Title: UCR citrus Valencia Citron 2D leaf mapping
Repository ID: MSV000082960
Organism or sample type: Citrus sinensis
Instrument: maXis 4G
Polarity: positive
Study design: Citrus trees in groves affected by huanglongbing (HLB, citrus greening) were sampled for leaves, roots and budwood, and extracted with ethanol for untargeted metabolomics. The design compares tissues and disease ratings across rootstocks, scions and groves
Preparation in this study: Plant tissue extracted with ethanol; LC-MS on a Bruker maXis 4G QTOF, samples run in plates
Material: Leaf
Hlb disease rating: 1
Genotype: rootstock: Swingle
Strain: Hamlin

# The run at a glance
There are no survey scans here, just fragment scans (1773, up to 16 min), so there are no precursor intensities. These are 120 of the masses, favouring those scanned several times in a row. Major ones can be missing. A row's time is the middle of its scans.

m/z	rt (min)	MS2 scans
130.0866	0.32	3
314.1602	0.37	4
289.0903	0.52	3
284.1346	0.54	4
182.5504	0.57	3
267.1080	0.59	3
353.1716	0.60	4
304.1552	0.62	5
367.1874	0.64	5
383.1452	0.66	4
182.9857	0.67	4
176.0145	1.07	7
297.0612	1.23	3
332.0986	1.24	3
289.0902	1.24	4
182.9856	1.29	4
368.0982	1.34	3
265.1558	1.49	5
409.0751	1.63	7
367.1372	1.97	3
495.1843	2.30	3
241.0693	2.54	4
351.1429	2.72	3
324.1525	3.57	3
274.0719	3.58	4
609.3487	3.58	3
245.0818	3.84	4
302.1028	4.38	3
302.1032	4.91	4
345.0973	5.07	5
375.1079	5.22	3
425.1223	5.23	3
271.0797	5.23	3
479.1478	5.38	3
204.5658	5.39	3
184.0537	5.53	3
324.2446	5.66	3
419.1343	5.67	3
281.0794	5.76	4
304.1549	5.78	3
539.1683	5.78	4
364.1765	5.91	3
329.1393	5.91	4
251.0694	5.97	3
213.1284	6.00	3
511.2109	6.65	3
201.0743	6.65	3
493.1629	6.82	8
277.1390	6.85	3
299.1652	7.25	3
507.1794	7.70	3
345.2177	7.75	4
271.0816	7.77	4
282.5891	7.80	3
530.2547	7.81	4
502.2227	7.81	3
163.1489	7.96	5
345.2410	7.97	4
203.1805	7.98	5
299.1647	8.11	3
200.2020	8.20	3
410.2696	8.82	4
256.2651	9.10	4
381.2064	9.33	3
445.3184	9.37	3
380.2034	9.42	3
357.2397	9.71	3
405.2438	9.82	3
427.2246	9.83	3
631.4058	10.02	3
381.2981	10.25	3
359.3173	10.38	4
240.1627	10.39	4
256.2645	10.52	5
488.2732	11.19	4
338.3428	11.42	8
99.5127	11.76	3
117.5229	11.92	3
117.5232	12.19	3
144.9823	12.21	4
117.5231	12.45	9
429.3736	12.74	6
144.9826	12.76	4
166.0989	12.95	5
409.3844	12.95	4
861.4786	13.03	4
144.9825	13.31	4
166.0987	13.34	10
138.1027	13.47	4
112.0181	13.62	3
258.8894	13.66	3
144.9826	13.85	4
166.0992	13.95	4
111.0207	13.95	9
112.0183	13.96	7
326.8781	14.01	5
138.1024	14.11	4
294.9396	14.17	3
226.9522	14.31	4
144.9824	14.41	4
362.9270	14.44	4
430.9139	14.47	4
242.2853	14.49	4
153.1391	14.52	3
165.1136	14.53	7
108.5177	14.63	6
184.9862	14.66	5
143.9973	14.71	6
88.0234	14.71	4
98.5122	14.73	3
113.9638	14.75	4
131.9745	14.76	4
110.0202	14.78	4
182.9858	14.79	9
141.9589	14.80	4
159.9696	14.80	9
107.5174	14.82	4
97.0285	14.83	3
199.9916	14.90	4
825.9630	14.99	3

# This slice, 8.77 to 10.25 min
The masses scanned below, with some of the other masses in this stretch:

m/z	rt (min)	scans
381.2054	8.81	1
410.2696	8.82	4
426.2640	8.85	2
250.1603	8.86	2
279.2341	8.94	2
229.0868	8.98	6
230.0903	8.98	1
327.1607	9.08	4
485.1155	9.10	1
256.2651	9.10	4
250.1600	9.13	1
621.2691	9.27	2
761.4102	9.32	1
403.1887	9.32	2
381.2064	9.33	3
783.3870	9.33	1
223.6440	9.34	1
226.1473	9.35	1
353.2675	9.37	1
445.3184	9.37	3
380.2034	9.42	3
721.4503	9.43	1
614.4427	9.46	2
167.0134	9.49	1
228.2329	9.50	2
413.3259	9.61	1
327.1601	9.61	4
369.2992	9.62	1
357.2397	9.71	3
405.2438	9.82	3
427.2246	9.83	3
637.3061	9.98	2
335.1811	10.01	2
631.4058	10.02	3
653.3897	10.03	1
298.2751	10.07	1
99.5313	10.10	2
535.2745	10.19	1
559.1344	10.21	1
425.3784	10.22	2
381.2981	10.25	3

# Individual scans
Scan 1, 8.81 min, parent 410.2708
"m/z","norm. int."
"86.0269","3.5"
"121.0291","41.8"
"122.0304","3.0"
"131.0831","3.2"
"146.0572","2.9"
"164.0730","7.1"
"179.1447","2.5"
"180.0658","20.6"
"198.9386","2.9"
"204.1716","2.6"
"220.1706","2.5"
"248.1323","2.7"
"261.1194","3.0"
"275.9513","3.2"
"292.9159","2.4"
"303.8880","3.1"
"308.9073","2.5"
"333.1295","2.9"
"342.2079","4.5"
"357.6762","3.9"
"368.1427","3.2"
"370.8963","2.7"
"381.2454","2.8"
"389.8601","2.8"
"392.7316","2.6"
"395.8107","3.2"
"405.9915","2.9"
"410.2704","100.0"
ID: Ion formula probably C26H36NO3+. A better scan would help confirm this.
Assigned peaks:
- 410.2704 precursor
- 381.2454 C25H33O3+
- 342.2079 C21H28NO3+
- 220.1706 C14H22NO+
- 180.0658 C9H10NO3+
- 121.0291 C7H5O2+

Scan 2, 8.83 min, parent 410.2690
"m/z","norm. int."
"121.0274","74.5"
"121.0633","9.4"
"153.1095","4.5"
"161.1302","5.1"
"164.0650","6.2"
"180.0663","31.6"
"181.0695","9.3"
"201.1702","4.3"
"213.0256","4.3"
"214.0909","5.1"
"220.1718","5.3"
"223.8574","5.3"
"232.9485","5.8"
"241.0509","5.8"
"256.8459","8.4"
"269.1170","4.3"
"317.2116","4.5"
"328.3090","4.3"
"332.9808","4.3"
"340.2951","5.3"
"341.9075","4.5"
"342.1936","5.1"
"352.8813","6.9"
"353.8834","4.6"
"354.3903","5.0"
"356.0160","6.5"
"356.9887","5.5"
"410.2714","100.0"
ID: Ion formula probably C26H36NO3+. A better scan would help confirm this.
Assigned peaks:
- 410.2714 precursor
- 317.2116 C20H29O3+
- 269.1170 C17H17O3+
- 180.0663 C9H10NO3+
- 121.0633 C8H9O+
- 121.0274 C7H5O2+

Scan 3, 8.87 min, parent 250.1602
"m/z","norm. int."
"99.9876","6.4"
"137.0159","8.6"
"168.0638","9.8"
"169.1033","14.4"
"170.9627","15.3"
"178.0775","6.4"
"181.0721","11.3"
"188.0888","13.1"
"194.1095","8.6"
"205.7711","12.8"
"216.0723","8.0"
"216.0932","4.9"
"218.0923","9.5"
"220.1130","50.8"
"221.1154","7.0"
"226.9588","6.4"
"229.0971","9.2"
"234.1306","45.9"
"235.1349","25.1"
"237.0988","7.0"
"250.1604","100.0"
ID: Ion formula C18H20N+; adduct and structure open. A better scan would help confirm this.

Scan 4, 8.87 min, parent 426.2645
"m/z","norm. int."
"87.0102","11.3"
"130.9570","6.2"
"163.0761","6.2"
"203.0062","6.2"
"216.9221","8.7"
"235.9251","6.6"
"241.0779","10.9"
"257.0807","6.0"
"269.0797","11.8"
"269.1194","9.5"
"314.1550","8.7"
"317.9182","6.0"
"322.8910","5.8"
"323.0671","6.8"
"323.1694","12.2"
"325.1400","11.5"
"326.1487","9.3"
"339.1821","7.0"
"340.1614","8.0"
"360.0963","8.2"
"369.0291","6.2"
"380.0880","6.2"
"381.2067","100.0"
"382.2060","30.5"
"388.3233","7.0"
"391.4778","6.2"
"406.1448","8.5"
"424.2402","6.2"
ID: Ion formula probably C26H36NO4+. A better scan would help confirm this.
Assigned peaks:
- 381.2067 C24H29O4+
- 269.1194 C17H17O3+
- 269.0797 C16H13O4+
- 257.0807 C15H13O4+
- 163.0761 C10H11O2+

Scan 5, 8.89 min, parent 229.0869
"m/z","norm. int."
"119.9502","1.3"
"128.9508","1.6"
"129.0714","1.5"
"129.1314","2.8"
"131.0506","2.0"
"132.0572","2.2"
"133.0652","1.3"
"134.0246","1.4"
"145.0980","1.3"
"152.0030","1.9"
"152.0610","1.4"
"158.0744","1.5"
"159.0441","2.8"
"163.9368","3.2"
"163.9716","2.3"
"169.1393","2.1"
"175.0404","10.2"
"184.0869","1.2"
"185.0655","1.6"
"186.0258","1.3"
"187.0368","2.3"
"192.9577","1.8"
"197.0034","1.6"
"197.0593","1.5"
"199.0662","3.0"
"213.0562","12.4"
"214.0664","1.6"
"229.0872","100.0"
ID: Ion formula probably C14H13O3+.

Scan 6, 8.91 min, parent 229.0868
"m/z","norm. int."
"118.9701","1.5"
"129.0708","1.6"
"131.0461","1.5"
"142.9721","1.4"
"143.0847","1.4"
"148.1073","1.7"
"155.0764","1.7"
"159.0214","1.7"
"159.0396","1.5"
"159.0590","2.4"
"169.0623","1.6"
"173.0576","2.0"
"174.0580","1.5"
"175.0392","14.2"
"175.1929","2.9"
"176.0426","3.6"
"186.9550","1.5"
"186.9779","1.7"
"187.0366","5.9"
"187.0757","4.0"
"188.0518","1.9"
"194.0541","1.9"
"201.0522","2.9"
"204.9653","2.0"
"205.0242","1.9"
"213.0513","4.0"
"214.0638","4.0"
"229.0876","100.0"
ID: Ion formula probably C14H13O3+.

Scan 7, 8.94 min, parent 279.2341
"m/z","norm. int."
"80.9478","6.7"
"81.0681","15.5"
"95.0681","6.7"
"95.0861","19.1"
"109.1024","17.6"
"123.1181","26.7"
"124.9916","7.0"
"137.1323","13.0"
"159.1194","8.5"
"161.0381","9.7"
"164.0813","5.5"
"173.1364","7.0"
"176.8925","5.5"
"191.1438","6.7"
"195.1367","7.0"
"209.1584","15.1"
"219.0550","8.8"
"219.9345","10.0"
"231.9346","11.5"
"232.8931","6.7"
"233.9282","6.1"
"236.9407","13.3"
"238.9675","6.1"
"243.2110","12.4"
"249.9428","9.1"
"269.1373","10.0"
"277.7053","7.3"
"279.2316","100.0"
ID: Ion formula probably C18H31O2+.

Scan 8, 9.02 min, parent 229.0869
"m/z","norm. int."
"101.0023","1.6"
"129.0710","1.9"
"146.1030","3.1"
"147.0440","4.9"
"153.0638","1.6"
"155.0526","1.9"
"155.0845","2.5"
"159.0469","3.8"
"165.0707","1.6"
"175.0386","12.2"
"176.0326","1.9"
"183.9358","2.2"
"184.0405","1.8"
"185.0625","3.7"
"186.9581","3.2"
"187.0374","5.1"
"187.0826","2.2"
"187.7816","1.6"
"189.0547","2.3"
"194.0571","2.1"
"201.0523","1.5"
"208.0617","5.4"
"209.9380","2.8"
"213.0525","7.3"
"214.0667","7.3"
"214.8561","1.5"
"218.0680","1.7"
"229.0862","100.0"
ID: Ion formula probably C14H13O3+.

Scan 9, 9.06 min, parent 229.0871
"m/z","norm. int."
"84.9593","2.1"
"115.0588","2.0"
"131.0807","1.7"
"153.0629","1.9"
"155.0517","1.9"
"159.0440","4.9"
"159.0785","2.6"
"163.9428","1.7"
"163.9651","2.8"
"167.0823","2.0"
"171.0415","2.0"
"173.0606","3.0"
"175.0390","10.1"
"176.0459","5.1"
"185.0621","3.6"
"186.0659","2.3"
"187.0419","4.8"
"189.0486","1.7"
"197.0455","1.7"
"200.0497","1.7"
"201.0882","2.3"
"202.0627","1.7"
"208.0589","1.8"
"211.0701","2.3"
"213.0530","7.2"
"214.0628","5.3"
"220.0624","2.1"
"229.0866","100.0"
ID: Ion formula C14H13O3+; adduct and structure open.

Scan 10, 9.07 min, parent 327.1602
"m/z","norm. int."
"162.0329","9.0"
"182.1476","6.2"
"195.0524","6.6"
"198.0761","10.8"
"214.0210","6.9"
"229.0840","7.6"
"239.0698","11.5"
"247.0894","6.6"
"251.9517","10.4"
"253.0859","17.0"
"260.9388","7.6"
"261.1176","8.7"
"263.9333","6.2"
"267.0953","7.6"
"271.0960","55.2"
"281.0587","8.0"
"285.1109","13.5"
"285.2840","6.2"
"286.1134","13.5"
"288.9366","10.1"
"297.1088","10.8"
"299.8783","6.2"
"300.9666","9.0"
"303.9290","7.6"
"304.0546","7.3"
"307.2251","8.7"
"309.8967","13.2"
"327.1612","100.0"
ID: Ion formula probably C20H23O4+.

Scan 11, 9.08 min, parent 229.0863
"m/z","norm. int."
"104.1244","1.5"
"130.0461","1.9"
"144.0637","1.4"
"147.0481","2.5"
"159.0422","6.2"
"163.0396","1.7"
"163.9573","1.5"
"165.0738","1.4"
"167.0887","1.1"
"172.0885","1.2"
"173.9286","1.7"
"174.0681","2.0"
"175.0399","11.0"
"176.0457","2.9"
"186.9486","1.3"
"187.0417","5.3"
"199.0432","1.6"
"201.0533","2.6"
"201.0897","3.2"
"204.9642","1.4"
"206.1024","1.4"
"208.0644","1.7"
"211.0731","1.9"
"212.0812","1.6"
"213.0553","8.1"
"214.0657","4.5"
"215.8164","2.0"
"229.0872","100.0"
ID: Ion formula C14H13O3+; adduct and structure open.

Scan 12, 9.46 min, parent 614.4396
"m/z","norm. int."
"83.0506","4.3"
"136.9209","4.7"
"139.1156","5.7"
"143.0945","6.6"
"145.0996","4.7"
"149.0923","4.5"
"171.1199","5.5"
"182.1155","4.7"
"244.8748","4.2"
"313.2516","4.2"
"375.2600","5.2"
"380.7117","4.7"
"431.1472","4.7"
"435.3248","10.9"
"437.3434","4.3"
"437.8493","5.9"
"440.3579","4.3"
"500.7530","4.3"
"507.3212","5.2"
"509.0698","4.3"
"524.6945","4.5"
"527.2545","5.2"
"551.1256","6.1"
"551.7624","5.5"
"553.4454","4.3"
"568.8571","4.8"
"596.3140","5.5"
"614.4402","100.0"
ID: Ion formula probably C37H60NO6+. A better scan would help confirm this.

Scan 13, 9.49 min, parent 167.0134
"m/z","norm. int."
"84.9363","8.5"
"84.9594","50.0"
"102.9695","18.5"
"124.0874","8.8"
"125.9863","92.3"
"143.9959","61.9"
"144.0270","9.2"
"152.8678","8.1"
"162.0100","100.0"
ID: Probably not a sample metabolite as such: calcium adduct ion, CaC5H7N2O2+.

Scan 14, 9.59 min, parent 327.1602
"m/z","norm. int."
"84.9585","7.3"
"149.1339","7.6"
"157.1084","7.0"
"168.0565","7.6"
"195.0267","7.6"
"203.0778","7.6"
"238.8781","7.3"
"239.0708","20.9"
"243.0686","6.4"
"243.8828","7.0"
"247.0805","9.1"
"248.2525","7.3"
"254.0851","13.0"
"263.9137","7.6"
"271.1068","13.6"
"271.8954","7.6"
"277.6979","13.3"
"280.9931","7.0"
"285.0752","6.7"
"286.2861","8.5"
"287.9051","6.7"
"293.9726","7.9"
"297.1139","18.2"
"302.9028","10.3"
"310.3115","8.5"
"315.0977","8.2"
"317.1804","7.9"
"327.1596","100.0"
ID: Ion formula probably C20H23O4+. A better scan would help confirm this.

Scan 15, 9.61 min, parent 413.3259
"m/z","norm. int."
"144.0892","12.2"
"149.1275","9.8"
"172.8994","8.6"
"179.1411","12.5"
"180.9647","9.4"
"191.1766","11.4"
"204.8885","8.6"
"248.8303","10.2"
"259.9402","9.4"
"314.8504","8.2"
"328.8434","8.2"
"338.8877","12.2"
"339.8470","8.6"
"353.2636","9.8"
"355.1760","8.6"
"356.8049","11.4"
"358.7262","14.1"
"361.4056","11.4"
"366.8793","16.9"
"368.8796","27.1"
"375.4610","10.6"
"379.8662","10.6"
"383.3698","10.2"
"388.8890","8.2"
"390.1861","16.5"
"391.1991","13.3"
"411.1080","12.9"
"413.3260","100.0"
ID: By mass alone: 149.1275 C6H17N2O2+. No confident formula. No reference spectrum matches.

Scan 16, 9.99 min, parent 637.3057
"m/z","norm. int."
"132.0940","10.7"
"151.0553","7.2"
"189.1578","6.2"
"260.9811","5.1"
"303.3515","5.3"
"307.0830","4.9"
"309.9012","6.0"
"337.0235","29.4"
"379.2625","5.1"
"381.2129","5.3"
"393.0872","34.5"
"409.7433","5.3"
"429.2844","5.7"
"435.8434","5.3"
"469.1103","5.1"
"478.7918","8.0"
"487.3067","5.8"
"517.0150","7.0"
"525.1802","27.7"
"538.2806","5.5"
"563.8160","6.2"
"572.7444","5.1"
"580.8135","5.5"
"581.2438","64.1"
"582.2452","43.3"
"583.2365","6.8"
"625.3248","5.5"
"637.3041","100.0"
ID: Ion formula probably C23H46N6NaO13+. A better scan would help confirm this.
Assigned peaks:
- 525.1802 C15H30N6NaO13+
- 469.1103 C11H22N6NaO13+
- 379.2625 C15H35N6O5+
- 151.0553 C12H7+
Chance of each structure for C23H46N6O13 [M+Na]+:
- Neomycin, NCC1OC(OC2C(CO)OC(OC3C(O)C(N)CC(N)C3OC3OC(CN)C(O)C(O)C3N)C2O)C(N)C(O)C1O, p=21%
- none of these, p=79%

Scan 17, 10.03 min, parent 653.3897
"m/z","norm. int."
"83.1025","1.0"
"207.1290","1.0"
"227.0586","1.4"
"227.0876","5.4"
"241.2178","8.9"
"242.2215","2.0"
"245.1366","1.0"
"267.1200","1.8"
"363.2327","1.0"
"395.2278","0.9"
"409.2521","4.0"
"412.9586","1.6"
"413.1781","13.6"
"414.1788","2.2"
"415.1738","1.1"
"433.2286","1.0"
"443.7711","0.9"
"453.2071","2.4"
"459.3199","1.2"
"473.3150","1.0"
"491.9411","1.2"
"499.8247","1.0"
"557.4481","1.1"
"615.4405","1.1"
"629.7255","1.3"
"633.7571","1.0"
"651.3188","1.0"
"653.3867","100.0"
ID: Ion C33H58NaO11+, likely [M+Na]+ of C33H58O11; structure open. A better scan would help confirm this.
Assigned peaks:
- 653.3867 precursor
- 453.2071 C21H34NaO9+
- 409.2521 C21H38NaO6+
- 395.2278 C18H35O9+
- 241.2178 C15H29O2+
- 227.0876 C9H16NaO5+

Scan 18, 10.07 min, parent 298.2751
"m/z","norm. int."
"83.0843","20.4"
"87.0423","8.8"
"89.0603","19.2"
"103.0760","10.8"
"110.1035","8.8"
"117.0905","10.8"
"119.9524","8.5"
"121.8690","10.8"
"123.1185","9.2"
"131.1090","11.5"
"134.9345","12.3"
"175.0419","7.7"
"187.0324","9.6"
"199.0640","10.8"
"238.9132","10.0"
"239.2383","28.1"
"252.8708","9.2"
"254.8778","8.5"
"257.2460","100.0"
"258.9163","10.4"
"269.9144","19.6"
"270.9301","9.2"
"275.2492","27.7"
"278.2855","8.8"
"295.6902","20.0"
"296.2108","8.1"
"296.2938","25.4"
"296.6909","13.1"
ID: Ion formula probably C18H36NO2+.
Assigned peaks:
- 257.2460 C16H33O2+
- 239.2383 C16H31O+
- 117.0905 C6H13O2+
- 103.0760 C5H11O2+
- 83.0843 C6H11+

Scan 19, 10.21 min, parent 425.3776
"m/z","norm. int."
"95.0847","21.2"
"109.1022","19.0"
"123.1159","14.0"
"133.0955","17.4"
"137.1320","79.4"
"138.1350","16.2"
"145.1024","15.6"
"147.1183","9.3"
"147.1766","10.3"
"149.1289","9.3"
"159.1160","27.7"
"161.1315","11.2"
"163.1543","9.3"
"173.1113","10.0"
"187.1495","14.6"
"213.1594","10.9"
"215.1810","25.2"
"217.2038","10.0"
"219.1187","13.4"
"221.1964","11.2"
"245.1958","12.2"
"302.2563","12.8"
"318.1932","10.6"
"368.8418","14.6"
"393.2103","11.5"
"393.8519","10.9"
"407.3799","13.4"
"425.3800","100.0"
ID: Ion formula probably C30H49O+.

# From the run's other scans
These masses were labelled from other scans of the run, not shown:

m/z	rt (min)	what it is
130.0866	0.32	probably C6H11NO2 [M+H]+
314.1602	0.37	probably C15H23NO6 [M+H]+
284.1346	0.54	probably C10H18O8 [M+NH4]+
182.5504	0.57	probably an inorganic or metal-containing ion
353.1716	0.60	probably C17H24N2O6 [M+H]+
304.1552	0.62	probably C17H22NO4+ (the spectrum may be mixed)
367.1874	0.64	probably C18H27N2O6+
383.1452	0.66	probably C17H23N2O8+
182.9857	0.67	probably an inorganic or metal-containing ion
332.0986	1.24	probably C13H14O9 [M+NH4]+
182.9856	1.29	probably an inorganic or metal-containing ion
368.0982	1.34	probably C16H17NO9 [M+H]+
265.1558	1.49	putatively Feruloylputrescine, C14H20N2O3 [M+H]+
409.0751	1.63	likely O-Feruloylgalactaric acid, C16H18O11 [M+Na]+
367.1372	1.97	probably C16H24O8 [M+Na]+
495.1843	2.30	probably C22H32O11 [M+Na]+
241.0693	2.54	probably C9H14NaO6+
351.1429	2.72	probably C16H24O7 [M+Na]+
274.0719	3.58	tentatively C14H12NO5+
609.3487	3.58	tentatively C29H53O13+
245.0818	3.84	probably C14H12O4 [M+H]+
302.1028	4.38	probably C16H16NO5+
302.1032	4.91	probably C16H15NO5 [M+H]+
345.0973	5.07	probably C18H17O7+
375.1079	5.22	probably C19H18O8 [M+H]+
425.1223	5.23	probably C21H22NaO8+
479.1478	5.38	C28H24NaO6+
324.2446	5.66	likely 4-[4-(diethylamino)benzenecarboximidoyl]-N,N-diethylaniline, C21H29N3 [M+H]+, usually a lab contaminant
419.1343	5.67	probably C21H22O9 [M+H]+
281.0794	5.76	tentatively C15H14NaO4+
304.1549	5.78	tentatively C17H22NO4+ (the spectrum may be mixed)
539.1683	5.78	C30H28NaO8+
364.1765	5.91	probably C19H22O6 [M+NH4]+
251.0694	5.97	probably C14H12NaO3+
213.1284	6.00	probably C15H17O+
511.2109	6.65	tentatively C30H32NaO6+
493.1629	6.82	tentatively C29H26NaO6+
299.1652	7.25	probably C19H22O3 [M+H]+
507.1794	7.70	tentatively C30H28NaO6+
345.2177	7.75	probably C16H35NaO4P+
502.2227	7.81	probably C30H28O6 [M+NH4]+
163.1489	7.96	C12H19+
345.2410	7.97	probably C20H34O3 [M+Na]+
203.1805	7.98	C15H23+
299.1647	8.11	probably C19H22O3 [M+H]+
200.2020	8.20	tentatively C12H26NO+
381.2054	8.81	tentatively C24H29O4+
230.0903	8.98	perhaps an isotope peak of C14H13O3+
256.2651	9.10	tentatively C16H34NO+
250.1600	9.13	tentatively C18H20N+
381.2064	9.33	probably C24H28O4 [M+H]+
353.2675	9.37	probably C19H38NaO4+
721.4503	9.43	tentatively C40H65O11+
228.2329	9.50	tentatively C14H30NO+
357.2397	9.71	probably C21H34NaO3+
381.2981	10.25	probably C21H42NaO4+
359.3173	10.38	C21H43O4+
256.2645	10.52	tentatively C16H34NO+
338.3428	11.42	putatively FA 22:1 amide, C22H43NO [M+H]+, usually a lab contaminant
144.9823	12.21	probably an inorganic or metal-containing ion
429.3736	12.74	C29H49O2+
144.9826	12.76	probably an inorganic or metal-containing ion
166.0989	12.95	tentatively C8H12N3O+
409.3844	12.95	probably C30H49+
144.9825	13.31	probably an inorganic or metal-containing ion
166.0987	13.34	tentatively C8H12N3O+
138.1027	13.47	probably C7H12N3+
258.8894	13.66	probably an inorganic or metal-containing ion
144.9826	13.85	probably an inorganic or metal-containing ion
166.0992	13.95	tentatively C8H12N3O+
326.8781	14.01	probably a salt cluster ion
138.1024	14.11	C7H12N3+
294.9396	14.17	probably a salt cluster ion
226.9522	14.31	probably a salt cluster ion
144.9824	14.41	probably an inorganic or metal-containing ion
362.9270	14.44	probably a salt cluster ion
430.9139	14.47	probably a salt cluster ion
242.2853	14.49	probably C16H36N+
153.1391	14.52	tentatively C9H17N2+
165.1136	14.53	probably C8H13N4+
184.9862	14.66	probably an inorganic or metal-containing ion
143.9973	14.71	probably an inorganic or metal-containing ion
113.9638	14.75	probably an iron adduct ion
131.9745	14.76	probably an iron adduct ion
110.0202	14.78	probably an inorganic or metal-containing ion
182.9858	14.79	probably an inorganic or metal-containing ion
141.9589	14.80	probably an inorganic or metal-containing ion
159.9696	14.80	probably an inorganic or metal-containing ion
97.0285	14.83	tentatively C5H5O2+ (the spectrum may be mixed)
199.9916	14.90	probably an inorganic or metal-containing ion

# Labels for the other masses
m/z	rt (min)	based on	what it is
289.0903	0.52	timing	probably [M+Na]+ of the molecule that gives 284.1346 (C10H18O8)
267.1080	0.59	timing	probably [M+H]+ of the molecule that gives 284.1346 (C10H18O8)
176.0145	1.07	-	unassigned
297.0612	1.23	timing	probably [M+H-H2O]+ of the molecule that gives 332.0986 (C13H14O9)
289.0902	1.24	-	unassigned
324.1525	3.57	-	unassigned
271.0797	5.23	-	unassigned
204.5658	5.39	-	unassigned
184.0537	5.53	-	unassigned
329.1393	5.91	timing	probably [M+H-H2O]+ of the molecule that gives 364.1765 (C19H22O6)
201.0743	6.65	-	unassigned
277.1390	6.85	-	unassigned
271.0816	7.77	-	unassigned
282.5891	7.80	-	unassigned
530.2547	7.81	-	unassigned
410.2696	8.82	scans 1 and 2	tentatively C26H36NO3+
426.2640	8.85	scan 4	tentatively C26H36NO4+
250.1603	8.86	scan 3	probably C18H20N+
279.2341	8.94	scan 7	tentatively C18H31O2+
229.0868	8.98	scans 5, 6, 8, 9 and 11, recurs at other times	tentatively C14H13O3+ (perhaps background, or a peak's tail)
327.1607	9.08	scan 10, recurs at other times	tentatively C20H23O4+ (perhaps background, or a peak's tail)
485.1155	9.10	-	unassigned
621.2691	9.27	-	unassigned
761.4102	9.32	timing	probably [2M+H]+ of the molecule that gives 381.2064 (C24H28O4)
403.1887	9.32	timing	probably [M+Na]+ of the molecule that gives 381.2064 (C24H28O4)
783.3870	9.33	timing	probably [2M+Na]+ of the molecule that gives 381.2064 (C24H28O4)
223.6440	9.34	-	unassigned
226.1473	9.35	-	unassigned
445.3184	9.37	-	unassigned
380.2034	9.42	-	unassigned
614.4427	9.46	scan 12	tentatively C37H60NO6+
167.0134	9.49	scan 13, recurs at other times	probably a calcium adduct ion (perhaps background, or a peak's tail)
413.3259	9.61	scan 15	unassigned
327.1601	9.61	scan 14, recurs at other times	tentatively C20H23O4+ (perhaps background, or a peak's tail)
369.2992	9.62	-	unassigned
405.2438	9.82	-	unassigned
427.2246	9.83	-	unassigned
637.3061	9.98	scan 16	tentatively C23H46N6NaO13+
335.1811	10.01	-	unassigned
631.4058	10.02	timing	probably [M+H]+ of the molecule that gives 653.3897 (C33H58O11)
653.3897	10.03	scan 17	probably C33H58O11 [M+Na]+
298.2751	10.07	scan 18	tentatively C18H36NO2+
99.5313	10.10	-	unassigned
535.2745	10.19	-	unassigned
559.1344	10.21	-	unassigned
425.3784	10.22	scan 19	tentatively C30H49O+
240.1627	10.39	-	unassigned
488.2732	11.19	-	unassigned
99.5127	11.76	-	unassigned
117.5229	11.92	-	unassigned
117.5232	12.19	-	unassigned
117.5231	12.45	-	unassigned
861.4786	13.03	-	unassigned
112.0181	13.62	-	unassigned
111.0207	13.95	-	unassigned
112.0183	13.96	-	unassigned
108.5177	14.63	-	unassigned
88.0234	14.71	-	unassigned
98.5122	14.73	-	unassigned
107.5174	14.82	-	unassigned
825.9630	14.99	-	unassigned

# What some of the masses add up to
- At 0.54 min, 3 masses probably come from one molecule, C10H18O8: 284.1346 [M+NH4]+, 267.1080 [M+H]+ and 289.0903 [M+Na]+.
- At 1.24 min, 2 masses probably come from one molecule, C13H14O9: 332.0986 [M+NH4]+ and 297.0612 [M+H-H2O]+.
- At 5.91 min, 2 masses probably come from one molecule, C19H22O6: 364.1765 [M+NH4]+ and 329.1393 [M+H-H2O]+.
- At 9.33 min, 4 masses probably come from one molecule, C24H28O4: 381.2064 [M+H]+, 403.1887 [M+Na]+, 761.4102 [2M+H]+ and 783.3870 [2M+Na]+.
- At 10.03 min, 2 masses probably come from one molecule, C33H58O11: 653.3897 [M+Na]+ and 631.4058 [M+H]+.